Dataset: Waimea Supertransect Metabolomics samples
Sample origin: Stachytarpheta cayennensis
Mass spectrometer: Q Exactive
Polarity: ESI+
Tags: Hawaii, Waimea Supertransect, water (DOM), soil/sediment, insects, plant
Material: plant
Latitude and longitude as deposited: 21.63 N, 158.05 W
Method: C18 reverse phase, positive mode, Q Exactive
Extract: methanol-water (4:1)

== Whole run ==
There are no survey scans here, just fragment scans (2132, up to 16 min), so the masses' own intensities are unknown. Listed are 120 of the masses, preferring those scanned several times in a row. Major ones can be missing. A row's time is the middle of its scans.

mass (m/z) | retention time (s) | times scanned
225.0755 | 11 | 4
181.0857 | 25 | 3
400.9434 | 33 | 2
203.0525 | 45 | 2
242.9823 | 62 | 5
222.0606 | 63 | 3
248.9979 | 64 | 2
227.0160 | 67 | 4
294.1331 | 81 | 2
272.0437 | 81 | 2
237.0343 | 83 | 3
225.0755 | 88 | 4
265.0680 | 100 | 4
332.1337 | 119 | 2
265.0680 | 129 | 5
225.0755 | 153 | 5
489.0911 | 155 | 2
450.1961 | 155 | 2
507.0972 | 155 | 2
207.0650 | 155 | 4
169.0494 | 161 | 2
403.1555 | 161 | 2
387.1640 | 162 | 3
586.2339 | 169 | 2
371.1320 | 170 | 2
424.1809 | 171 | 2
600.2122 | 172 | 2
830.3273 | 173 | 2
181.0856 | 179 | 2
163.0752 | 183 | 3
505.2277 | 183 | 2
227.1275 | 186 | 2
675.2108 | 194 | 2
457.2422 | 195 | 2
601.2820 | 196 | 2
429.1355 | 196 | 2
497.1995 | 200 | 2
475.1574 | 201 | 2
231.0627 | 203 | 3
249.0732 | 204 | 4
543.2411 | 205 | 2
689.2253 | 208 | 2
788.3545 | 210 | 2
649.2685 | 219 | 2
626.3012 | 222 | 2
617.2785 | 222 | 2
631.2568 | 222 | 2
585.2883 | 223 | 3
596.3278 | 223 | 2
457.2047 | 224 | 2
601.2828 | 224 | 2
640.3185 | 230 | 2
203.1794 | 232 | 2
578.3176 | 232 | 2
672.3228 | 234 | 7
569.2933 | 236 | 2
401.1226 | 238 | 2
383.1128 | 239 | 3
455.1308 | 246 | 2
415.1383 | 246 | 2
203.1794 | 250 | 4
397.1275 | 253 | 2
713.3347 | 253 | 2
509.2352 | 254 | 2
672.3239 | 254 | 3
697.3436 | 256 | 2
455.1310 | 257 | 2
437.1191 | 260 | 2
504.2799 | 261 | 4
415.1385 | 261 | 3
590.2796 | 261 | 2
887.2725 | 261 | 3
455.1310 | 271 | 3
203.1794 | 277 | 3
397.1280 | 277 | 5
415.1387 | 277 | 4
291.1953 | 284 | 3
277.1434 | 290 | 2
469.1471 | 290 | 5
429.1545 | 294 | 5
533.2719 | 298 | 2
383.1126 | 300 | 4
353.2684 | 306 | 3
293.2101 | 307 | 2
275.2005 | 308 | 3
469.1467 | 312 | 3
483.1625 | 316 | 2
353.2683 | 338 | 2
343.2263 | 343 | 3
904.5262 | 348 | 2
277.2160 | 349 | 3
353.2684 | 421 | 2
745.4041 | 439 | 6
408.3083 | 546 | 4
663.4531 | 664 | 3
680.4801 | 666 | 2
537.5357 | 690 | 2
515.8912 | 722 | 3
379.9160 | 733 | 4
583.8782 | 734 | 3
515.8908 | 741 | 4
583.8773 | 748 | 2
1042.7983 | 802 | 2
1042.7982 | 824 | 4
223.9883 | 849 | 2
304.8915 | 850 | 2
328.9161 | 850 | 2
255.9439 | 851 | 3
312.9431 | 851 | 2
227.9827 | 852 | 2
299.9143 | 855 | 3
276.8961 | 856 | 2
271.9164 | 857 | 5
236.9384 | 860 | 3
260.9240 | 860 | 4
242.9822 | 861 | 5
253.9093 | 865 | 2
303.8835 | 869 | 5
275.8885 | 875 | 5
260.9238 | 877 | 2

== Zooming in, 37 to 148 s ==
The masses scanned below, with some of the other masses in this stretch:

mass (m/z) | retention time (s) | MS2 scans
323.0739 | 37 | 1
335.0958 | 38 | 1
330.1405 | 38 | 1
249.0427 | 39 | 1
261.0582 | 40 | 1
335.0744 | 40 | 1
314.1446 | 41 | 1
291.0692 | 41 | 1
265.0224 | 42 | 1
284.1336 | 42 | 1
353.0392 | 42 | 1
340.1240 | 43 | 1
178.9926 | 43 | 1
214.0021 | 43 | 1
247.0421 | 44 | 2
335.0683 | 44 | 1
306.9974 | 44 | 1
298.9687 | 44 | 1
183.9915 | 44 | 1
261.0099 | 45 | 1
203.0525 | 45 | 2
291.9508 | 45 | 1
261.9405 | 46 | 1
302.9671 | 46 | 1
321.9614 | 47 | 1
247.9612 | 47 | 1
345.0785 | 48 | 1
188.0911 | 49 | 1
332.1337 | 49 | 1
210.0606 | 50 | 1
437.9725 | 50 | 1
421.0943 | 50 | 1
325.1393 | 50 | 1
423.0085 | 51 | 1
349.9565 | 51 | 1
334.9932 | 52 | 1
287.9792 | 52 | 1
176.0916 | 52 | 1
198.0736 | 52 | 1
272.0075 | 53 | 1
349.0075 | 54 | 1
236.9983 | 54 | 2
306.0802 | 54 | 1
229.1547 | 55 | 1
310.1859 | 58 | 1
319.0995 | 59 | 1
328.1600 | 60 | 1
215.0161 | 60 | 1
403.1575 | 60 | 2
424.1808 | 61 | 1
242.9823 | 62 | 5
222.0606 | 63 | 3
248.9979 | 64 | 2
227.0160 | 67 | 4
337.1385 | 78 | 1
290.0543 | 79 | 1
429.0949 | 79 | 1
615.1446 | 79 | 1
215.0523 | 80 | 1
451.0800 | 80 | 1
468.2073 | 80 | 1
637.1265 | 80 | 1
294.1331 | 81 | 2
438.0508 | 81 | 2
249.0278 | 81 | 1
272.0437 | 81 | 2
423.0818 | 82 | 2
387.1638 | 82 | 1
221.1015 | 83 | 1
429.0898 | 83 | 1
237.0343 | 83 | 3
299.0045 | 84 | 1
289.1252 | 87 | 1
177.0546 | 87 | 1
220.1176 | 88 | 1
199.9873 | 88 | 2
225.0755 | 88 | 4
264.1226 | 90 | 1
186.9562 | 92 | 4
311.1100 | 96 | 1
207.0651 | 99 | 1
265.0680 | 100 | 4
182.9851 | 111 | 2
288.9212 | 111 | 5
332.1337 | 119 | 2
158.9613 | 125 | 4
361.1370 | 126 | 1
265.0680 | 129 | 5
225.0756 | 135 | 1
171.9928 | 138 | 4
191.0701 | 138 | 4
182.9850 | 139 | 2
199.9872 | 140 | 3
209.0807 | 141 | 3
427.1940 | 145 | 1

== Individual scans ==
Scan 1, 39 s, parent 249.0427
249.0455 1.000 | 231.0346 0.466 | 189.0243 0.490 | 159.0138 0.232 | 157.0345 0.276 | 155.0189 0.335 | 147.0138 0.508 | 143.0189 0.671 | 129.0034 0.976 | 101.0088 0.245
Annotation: No confident formula. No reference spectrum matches.

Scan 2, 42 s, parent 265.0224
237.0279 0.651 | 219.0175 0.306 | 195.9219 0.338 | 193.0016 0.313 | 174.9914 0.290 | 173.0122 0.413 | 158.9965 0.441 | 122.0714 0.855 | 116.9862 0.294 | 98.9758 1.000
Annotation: Probably not a sample metabolite as such: calcium adduct ion, CaC7H13O8+. Confidence 0.56.

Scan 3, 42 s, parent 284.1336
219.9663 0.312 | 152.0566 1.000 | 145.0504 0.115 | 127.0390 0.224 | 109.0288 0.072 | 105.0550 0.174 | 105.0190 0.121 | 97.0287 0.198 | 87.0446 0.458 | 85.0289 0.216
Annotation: Ion C10H22NO8+, likely [M+NH4]+ of C10H18O8; structure open. A better scan would help confirm this. Confidence 0.90.
Fragment ions:
- 145.0504 C6H9O4+
- 127.0390 C6H7O3+
- 109.0288 C6H5O2+
- 105.0550 C4H9O3+
- 105.0190 C3H5O4+
- 97.0287 C5H5O2+
- 87.0446 C4H7O2+
- 85.0289 C4H5O2+

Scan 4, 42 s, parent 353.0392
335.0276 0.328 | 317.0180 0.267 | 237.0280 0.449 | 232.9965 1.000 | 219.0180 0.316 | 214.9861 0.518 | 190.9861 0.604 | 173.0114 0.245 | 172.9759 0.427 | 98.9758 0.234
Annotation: Reads as metal adduct ion. Confidence 0.87.

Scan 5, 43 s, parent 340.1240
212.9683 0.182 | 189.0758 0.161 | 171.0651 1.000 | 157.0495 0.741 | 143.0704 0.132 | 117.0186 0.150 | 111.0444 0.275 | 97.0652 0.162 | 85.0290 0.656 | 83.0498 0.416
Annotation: Ion C12H22NO10+, likely [M+NH4]+ of C12H18O10; structure open. Confidence 0.74.
Fragment ions:
- 189.0758 C8H13O5+
- 171.0651 C8H11O4+
- 157.0495 C7H9O4+
- 143.0704 C7H11O3+
- 117.0186 C4H5O4+
- 111.0444 C6H7O2+
- 97.0652 C6H9O+
- 85.0290 C4H5O2+
- 83.0498 C5H7O+
Structure candidates for C12H18O10 [M+NH4]+, most likely first:
- Lepidimoic acid, CC1OC(O)C(OC2OC(C(=O)O)=CC(O)C2O)C(O)C1O (0.17)
- CC(O)C(O)C(O)C(C=O)OC1OC(C(=O)O)=CC(O)C1O (0.03)
- none of these (0.80)

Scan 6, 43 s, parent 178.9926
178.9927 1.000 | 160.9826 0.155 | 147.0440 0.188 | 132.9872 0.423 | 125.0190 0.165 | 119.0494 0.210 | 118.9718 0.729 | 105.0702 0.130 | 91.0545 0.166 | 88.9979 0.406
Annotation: Losses from the precursor: H2O to 160.9826, CH2O2 to 132.9872, C2H4O2 to 118.9718. No confident formula. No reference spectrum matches.

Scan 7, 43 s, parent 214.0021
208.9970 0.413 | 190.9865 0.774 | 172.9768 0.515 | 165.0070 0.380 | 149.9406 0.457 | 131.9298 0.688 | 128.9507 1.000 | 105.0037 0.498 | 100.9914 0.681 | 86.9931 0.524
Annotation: Reads as inorganic or metal-containing ion. Confidence 0.80.

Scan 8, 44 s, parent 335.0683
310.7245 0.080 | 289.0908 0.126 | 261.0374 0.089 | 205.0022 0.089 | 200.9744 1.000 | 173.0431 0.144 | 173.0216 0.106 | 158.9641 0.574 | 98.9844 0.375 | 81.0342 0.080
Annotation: Reads as metal adduct ion. Confidence 0.54.

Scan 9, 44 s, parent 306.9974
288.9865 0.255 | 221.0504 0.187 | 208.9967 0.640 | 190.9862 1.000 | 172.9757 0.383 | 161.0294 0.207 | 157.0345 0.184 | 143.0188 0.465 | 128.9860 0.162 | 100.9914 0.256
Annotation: Probably not a sample metabolite as such: calcium adduct ion, CaC8H11O10+. A better scan would help confirm this. Confidence 0.90.

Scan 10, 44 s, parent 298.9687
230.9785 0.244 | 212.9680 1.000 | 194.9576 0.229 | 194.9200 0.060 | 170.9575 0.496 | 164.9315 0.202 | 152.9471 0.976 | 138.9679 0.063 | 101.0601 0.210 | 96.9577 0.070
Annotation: Reads as inorganic or metal-containing ion. Confidence 0.80.

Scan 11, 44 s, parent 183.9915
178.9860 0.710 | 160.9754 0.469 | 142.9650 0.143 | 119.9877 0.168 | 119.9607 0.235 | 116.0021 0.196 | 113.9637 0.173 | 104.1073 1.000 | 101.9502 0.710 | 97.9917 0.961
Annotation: Reads as inorganic or metal-containing ion. Confidence 0.80.

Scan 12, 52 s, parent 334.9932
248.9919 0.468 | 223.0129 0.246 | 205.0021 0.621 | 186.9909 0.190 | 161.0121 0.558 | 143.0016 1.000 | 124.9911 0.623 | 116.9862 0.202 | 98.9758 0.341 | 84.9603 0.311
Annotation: Probably not a sample metabolite as such: calcium adduct ion, CaC9H11O11+. Confidence 0.74.

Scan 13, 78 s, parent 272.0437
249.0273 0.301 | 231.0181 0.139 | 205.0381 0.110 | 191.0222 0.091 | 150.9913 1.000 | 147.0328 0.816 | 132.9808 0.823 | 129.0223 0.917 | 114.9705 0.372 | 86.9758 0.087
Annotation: Probably not a sample metabolite as such: calcium adduct ion, CaC9H14NO6+. Confidence 0.72.

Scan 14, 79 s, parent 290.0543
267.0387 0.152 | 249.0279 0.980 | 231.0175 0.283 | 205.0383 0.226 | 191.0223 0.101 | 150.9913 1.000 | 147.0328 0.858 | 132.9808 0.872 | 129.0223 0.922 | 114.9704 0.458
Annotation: Probably not a sample metabolite as such: calcium adduct ion, CaC9H16NO7+. Confidence 0.82.

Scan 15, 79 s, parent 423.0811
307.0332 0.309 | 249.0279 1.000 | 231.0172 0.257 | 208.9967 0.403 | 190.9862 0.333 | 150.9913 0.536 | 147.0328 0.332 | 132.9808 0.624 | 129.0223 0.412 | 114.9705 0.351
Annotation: Probably not a sample metabolite as such: calcium adduct ion, CaC14H23O12+. Confidence 0.91.

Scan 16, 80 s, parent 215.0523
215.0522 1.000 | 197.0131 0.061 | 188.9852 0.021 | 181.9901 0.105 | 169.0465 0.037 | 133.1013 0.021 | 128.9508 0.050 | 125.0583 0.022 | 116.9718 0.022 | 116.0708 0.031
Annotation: Losses from the precursor: CH2O2 to 169.0465. No confident formula. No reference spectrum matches.

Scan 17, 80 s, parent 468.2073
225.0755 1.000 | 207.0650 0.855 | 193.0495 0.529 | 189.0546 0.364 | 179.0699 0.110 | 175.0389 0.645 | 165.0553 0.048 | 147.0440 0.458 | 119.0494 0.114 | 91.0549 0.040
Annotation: Ion C19H34NO12+, likely [M+NH4]+ of C19H30O12; structure open. Confidence 0.87. Class: Prenol lipids.
Fragment ions:
- 225.0755 C11H13O5+
- 207.0650 C11H11O4+
- 193.0495 C10H9O4+
- 189.0546 C11H9O3+
- 179.0699 C10H11O3+
- 175.0389 C10H7O3+
- 165.0553 C9H9O3+
- 147.0440 C9H7O2+
- 119.0494 C8H7O+
- 91.0549 C7H7+

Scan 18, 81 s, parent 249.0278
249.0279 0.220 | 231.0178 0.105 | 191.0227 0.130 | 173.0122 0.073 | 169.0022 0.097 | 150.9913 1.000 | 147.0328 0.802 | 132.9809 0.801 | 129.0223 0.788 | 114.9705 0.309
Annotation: Probably not a sample metabolite as such: calcium adduct ion, CaC7H13O7+. Confidence 0.90.

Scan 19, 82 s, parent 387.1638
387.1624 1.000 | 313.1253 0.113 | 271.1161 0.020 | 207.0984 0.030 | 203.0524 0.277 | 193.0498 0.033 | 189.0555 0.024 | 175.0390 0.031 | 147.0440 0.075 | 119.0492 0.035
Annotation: Ion formula probably C16H28NaO9+. A better scan would help confirm this. Confidence 0.54.
Fragment ions:
- 387.1624 C16H28NaO9+ precursor
- 313.1253 C13H22NaO7+ (C3H6O2 lost)
- 271.1161 C11H20NaO6+
- 203.0524 C6H12NaO6+
- 193.0498 C10H9O4+
- 189.0555 C11H9O3+
- 175.0390 C10H7O3+
- 147.0440 C9H7O2+
- 119.0492 C8H7O+

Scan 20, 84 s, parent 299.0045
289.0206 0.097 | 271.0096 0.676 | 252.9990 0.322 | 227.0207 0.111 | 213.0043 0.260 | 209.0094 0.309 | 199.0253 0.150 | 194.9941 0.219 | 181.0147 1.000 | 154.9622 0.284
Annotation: Losses from the precursor: CO to 271.0096, CH2O2 to 252.9990, C3H2O3 to 213.0043. Candidate ion formulas, none certain: C12H11O5S2+, score 0.12. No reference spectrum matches.

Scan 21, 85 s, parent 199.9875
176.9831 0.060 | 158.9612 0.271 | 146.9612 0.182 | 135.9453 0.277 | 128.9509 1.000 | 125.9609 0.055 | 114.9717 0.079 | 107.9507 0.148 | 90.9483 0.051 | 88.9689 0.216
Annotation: Reads as inorganic or metal-containing ion. Confidence 0.80.

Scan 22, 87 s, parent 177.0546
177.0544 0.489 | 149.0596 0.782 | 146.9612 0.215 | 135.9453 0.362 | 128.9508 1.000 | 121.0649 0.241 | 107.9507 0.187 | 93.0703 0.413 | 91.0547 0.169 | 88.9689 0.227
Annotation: Ion formula probably C10H9O3+.

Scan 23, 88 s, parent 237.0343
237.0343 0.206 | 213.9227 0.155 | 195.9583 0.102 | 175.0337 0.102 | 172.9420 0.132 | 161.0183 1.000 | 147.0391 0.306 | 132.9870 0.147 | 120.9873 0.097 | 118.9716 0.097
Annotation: Reads as inorganic or metal-containing ion. Confidence 0.80.

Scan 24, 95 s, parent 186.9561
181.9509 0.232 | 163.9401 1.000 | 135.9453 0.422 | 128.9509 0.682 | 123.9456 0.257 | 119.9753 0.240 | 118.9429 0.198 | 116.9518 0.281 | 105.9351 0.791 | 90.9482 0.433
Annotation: Reads as inorganic or metal-containing ion. Confidence 0.80.

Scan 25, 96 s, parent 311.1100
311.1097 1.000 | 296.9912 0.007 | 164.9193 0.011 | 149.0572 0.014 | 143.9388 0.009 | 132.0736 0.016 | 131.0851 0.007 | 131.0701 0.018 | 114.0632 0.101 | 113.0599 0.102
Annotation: Losses from the precursor: C6H10O5 to 149.0572. Low-mass fragments fit 131.0701 C6H11O3+, 113.0599 C6H9O2+. No confident formula. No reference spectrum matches.

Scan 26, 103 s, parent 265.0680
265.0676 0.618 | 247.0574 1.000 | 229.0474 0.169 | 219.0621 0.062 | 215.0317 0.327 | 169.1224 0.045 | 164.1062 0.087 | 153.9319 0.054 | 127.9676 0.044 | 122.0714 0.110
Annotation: Ion formula probably C11H14NaO6+. Confidence 0.68.
Fragment ions:
- 265.0676 C11H14NaO6+ precursor
- 247.0574 C11H12NaO5+ (H2O lost)
Structure candidates for C11H14O6 [M+Na]+, most likely first:
- COC(=O)C1=COC(O)C2C(CO)=CCC12O (in silico) (0.11)
- COC(=O)C1=COC(O)=C2C(C)(O)CCC12O (0.06)
- COC(=O)C1=COC(O)C2C(C)=CC(O)C12O (0.06)
- COC(=O)C1=COC(O)C2C1C=CC2(O)CO (0.05)
- none of these (0.72)

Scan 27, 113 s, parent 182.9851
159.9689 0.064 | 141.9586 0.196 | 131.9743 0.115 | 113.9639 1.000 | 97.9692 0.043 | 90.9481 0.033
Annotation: Reads as inorganic or metal-containing ion. Confidence 0.80.

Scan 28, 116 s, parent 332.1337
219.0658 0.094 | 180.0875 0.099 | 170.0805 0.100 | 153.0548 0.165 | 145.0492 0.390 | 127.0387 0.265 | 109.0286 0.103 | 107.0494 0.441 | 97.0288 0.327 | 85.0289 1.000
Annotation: Tentatively O=C(O)Cc1ccc(OC2OC(CO)C(O)C(O)C2O)cc1 or a related isomer (C14H18O8, [M+NH4]+). Confidence 0.50. Class: Organooxygen compounds.
Fragment ions:
- 219.0658 C12H11O4+
- 180.0875 C6H14NO5+
- 170.0805 C8H12NO3+
- 153.0548 C8H9O3+
- 145.0492 C6H9O4+
- 127.0387 C6H7O3+
- 109.0286 C6H5O2+
- 107.0494 C7H7O+
- 97.0288 C5H5O2+
- 85.0289 C4H5O2+
Structure candidates for C14H18O8 [M+NH4]+, most likely first:
- O=C(O)Cc1ccc(OC2OC(CO)C(O)C(O)C2O)cc1 (0.25)
- O=C(Cc1ccc(O)cc1)OC1OC(CO)C(O)C(O)C1O (in silico) (0.05)
- 2-Hydroxyphenylacetic acid O-b-glucoside, O=C(O)Cc1ccccc1OC1OC(CO)C(O)C(O)C1O (0.04)
- Mandelic acid O-Glucopyranoside, O=C(O)C(OC1OC(CO)C(O)C(O)C1O)c1ccccc1 (0.04)
- none of these (0.62)

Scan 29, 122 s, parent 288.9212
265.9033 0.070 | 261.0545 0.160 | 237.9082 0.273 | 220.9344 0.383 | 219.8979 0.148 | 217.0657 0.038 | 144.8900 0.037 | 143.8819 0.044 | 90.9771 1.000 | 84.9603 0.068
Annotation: Reads as inorganic or metal-containing ion. Confidence 0.80.

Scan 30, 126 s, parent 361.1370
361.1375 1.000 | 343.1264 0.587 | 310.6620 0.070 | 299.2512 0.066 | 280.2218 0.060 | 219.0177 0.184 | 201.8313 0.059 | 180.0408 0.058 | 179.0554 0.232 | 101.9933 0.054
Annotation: Ion C16H22N2NaO6+, likely [M+Na]+ of C16H22N2O6; structure open. Another ion of the same compound would help confirm this. Confidence 0.71.
Fragment ions:
- 361.1375 C16H22N2NaO6+ precursor
- 343.1264 C16H20N2NaO5+ (H2O lost)
- 179.0554 C6H11O6+

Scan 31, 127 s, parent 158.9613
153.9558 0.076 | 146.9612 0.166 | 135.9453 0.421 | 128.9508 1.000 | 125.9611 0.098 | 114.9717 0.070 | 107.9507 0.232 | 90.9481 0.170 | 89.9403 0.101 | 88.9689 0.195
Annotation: Reads as salt cluster ion. Confidence 0.80.

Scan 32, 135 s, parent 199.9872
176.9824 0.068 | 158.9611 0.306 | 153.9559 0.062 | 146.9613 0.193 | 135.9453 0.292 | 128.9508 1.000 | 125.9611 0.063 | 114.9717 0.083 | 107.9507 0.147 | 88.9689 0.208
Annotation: Reads as inorganic or metal-containing ion. Confidence 0.80.

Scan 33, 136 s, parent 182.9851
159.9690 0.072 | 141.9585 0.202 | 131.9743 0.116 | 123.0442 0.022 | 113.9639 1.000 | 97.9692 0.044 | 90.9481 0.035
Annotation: Reads as inorganic or metal-containing ion. Confidence 0.80.

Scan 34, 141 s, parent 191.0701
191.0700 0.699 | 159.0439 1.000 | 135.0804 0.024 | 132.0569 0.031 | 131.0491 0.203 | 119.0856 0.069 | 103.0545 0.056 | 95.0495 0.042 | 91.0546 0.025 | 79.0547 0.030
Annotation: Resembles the [M+H-H2O]+ spectrum of Sinapyl alcohol (COc1cc(C=CCO)cc(OC)c1O, m/z 193.0859); the precursor differs by -H2. (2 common, 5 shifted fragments) Ion formula C11H11O3+. Treat the relationship as a lead only.
Fragment ions:
- 191.0700 C11H11O3+ precursor
- 159.0439 C10H7O2+ (CH4O lost)
- 135.0804 C9H11O+ (C2O2 lost)
- 131.0491 C9H7O+ (C2H4O2 lost)
- 119.0856 C9H11+ (C2O3 lost)
- 103.0545 C8H7+ (C3H4O3 lost)
- 95.0495 C6H7O+ (C5H4O2 lost)
- 91.0546 C7H7+
- 79.0547 C6H7+

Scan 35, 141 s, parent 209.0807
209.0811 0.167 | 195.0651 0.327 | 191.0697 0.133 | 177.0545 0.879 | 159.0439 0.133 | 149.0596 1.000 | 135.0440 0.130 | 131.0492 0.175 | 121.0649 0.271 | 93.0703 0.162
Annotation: Composition C11H13O4+; not identified further. Confidence 1.00.
Fragment ions:
- 209.0811 C11H13O4+ precursor
- 195.0651 C10H11O4+ (CH2 lost)
- 191.0697 C11H11O3+ (H2O lost)
- 177.0545 C10H9O3+ (CH4O lost)
- 159.0439 C10H7O2+
- 149.0596 C9H9O2+ (C2H4O2 lost)
- 135.0440 C8H7O2+ (C3H6O2 lost)
- 131.0492 C9H7O+ (C2H6O3 lost)
- 121.0649 C8H9O+ (C3H4O3 lost)
- 93.0703 C7H9+

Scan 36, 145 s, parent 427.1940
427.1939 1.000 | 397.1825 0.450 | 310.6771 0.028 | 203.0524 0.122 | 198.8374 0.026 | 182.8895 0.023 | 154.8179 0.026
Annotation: Ion formula probably C19H32NaO9+. A better scan would help confirm this.

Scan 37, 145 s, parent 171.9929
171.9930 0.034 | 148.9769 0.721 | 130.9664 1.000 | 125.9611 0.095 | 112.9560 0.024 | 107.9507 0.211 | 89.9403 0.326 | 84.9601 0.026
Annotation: Reads as inorganic or metal-containing ion. Confidence 0.80.

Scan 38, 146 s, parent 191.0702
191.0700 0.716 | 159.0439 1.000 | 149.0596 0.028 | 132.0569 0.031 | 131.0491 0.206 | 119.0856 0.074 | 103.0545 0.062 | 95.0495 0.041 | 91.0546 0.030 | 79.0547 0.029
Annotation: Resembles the [M+H-H2O]+ spectrum of Sinapyl alcohol (COc1cc(C=CCO)cc(OC)c1O, m/z 193.0859); the precursor differs by -H2. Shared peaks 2, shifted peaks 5. Ion formula C11H11O3+. Treat the relationship as a lead only.
Fragment ions:
- 191.0700 C11H11O3+ precursor
- 159.0439 C10H7O2+ (CH4O lost)
- 149.0596 C9H9O2+ (C2H2O lost)
- 131.0491 C9H7O+ (C2H4O2 lost)
- 119.0856 C9H11+ (C2O3 lost)
- 103.0545 C8H7+ (C3H4O3 lost)
- 95.0495 C6H7O+ (C5H4O2 lost)
- 91.0546 C7H7+
- 79.0547 C6H7+

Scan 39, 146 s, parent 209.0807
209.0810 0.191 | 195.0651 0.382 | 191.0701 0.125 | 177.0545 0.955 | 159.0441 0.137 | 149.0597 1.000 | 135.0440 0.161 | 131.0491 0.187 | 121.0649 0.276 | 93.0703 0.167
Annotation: Composition C11H13O4+; not identified further. May be an in-source fragment. Confidence 1.00.
Fragment ions:
- 209.0810 C11H13O4+ precursor
- 195.0651 C10H11O4+ (CH2 lost)
- 191.0701 C11H11O3+ (H2O lost)
- 177.0545 C10H9O3+ (CH4O lost)
- 159.0441 C10H7O2+
- 149.0597 C9H9O2+ (C2H4O2 lost)
- 135.0440 C8H7O2+ (C3H6O2 lost)
- 131.0491 C9H7O+ (C2H6O3 lost)
- 121.0649 C8H9O+ (C3H4O3 lost)
- 93.0703 C7H9+

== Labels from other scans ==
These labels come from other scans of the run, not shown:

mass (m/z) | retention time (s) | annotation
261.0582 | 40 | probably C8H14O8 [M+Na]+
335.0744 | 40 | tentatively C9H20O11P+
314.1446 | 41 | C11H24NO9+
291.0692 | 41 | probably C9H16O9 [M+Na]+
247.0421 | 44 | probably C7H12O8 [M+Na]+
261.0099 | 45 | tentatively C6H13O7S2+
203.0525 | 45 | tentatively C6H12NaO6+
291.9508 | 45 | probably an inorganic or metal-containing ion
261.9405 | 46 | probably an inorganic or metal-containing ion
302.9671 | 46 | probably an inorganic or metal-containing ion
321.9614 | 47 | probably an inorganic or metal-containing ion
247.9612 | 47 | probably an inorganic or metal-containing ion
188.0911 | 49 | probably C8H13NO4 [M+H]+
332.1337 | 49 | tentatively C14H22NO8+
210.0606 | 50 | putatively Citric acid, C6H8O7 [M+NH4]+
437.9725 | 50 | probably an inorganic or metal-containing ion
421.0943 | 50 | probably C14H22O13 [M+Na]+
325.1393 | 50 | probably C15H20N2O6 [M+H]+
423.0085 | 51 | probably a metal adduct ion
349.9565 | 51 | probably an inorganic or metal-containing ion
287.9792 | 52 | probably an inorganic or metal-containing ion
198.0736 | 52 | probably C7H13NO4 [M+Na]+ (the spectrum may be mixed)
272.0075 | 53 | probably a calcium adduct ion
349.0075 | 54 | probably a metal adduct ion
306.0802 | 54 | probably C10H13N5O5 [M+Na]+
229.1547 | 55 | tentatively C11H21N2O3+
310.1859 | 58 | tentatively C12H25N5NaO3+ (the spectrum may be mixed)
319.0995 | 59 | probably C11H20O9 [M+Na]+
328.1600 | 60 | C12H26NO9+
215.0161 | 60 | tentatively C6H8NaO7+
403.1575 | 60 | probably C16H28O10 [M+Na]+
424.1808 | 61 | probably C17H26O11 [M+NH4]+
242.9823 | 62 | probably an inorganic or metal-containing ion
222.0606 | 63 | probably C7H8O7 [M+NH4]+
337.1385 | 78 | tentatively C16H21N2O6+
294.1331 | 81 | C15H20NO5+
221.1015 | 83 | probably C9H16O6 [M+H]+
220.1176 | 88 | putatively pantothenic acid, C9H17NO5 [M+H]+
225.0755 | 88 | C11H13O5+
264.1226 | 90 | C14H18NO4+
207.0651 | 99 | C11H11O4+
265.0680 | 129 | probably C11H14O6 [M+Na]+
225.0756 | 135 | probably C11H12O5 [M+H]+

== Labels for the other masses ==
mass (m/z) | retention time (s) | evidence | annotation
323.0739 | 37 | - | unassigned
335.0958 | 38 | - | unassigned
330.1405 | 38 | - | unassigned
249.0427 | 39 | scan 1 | unassigned
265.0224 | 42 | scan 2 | probably a calcium adduct ion
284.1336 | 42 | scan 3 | probably C10H18O8 [M+NH4]+
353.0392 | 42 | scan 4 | probably a metal adduct ion
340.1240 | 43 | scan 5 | probably C12H18O10 [M+NH4]+
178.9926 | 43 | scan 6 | unassigned
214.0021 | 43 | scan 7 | probably an inorganic or metal-containing ion
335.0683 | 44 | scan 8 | probably a metal adduct ion
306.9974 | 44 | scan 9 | probably a calcium adduct ion
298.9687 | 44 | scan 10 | probably an inorganic or metal-containing ion
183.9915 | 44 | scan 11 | probably an inorganic or metal-containing ion
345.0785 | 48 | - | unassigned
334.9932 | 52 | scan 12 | probably a calcium adduct ion
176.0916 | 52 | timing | probably [M+H]+ of the molecule that gives 198.0736 (C7H13NO4)
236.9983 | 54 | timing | probably [M+2Na-H]+ of the molecule that gives 210.0606 (putatively Citric acid)
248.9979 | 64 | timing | probably [M+2Na-H]+ of the molecule that gives 222.0606 (C7H8O7)
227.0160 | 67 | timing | probably [M+Na]+ of the molecule that gives 222.0606 (C7H8O7)
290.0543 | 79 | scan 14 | probably a calcium adduct ion
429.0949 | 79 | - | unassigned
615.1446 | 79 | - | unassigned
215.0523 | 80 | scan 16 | unassigned
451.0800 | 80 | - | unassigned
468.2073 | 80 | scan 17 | probably C19H30O12 [M+NH4]+
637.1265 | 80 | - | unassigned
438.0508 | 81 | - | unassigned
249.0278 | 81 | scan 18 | probably a calcium adduct ion
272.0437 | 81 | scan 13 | probably a calcium adduct ion
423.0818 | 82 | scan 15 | probably a calcium adduct ion
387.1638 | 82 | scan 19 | tentatively C16H28NaO9+
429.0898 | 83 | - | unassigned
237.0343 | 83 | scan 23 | probably an inorganic or metal-containing ion
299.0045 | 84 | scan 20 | unassigned
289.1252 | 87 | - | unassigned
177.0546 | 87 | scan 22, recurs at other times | tentatively C10H9O3+ (perhaps background, or a peak's tail)
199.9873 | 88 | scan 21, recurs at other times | probably an inorganic or metal-containing ion (perhaps background, or a peak's tail)
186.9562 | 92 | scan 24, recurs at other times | probably an inorganic or metal-containing ion (perhaps background, or a peak's tail)
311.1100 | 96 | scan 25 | unassigned
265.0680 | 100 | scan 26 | tentatively C11H14NaO6+
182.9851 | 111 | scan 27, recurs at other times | probably an inorganic or metal-containing ion (perhaps background, or a peak's tail)
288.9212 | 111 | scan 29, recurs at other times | probably an inorganic or metal-containing ion (perhaps background, or a peak's tail)
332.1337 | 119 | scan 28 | tentatively O=C(O)Cc1ccc(OC2OC(CO)C(O)C(O)C2O)cc1 or an isomer, C14H18O8 [M+NH4]+
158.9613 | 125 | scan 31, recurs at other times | probably a salt cluster ion (perhaps background, or a peak's tail)
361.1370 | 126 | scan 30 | probably C16H22N2O6 [M+Na]+
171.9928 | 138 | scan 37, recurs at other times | probably an inorganic or metal-containing ion (perhaps background, or a peak's tail)
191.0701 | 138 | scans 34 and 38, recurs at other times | C11H11O3+ (perhaps background, or a peak's tail)
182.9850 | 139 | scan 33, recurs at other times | probably an inorganic or metal-containing ion (perhaps background, or a peak's tail)
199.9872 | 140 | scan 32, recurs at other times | probably an inorganic or metal-containing ion (perhaps background, or a peak's tail)
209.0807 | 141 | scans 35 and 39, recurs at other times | C11H13O4+ (perhaps background, or a peak's tail)
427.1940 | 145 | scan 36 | tentatively C19H32NaO9+

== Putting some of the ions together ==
- At 50 s, 2 masses probably come from one molecule, putatively Citric acid (C6H8O7): 210.0606 [M+NH4]+ and 236.9983 [M+2Na-H]+.
- At 52 s, 2 masses probably come from one molecule, C7H13NO4: 198.0736 [M+Na]+ and 176.0916 [M+H]+.
- At 63 s, 3 masses probably come from one molecule, C7H8O7: 222.0606 [M+NH4]+, 227.0160 [M+Na]+ and 248.9979 [M+2Na-H]+.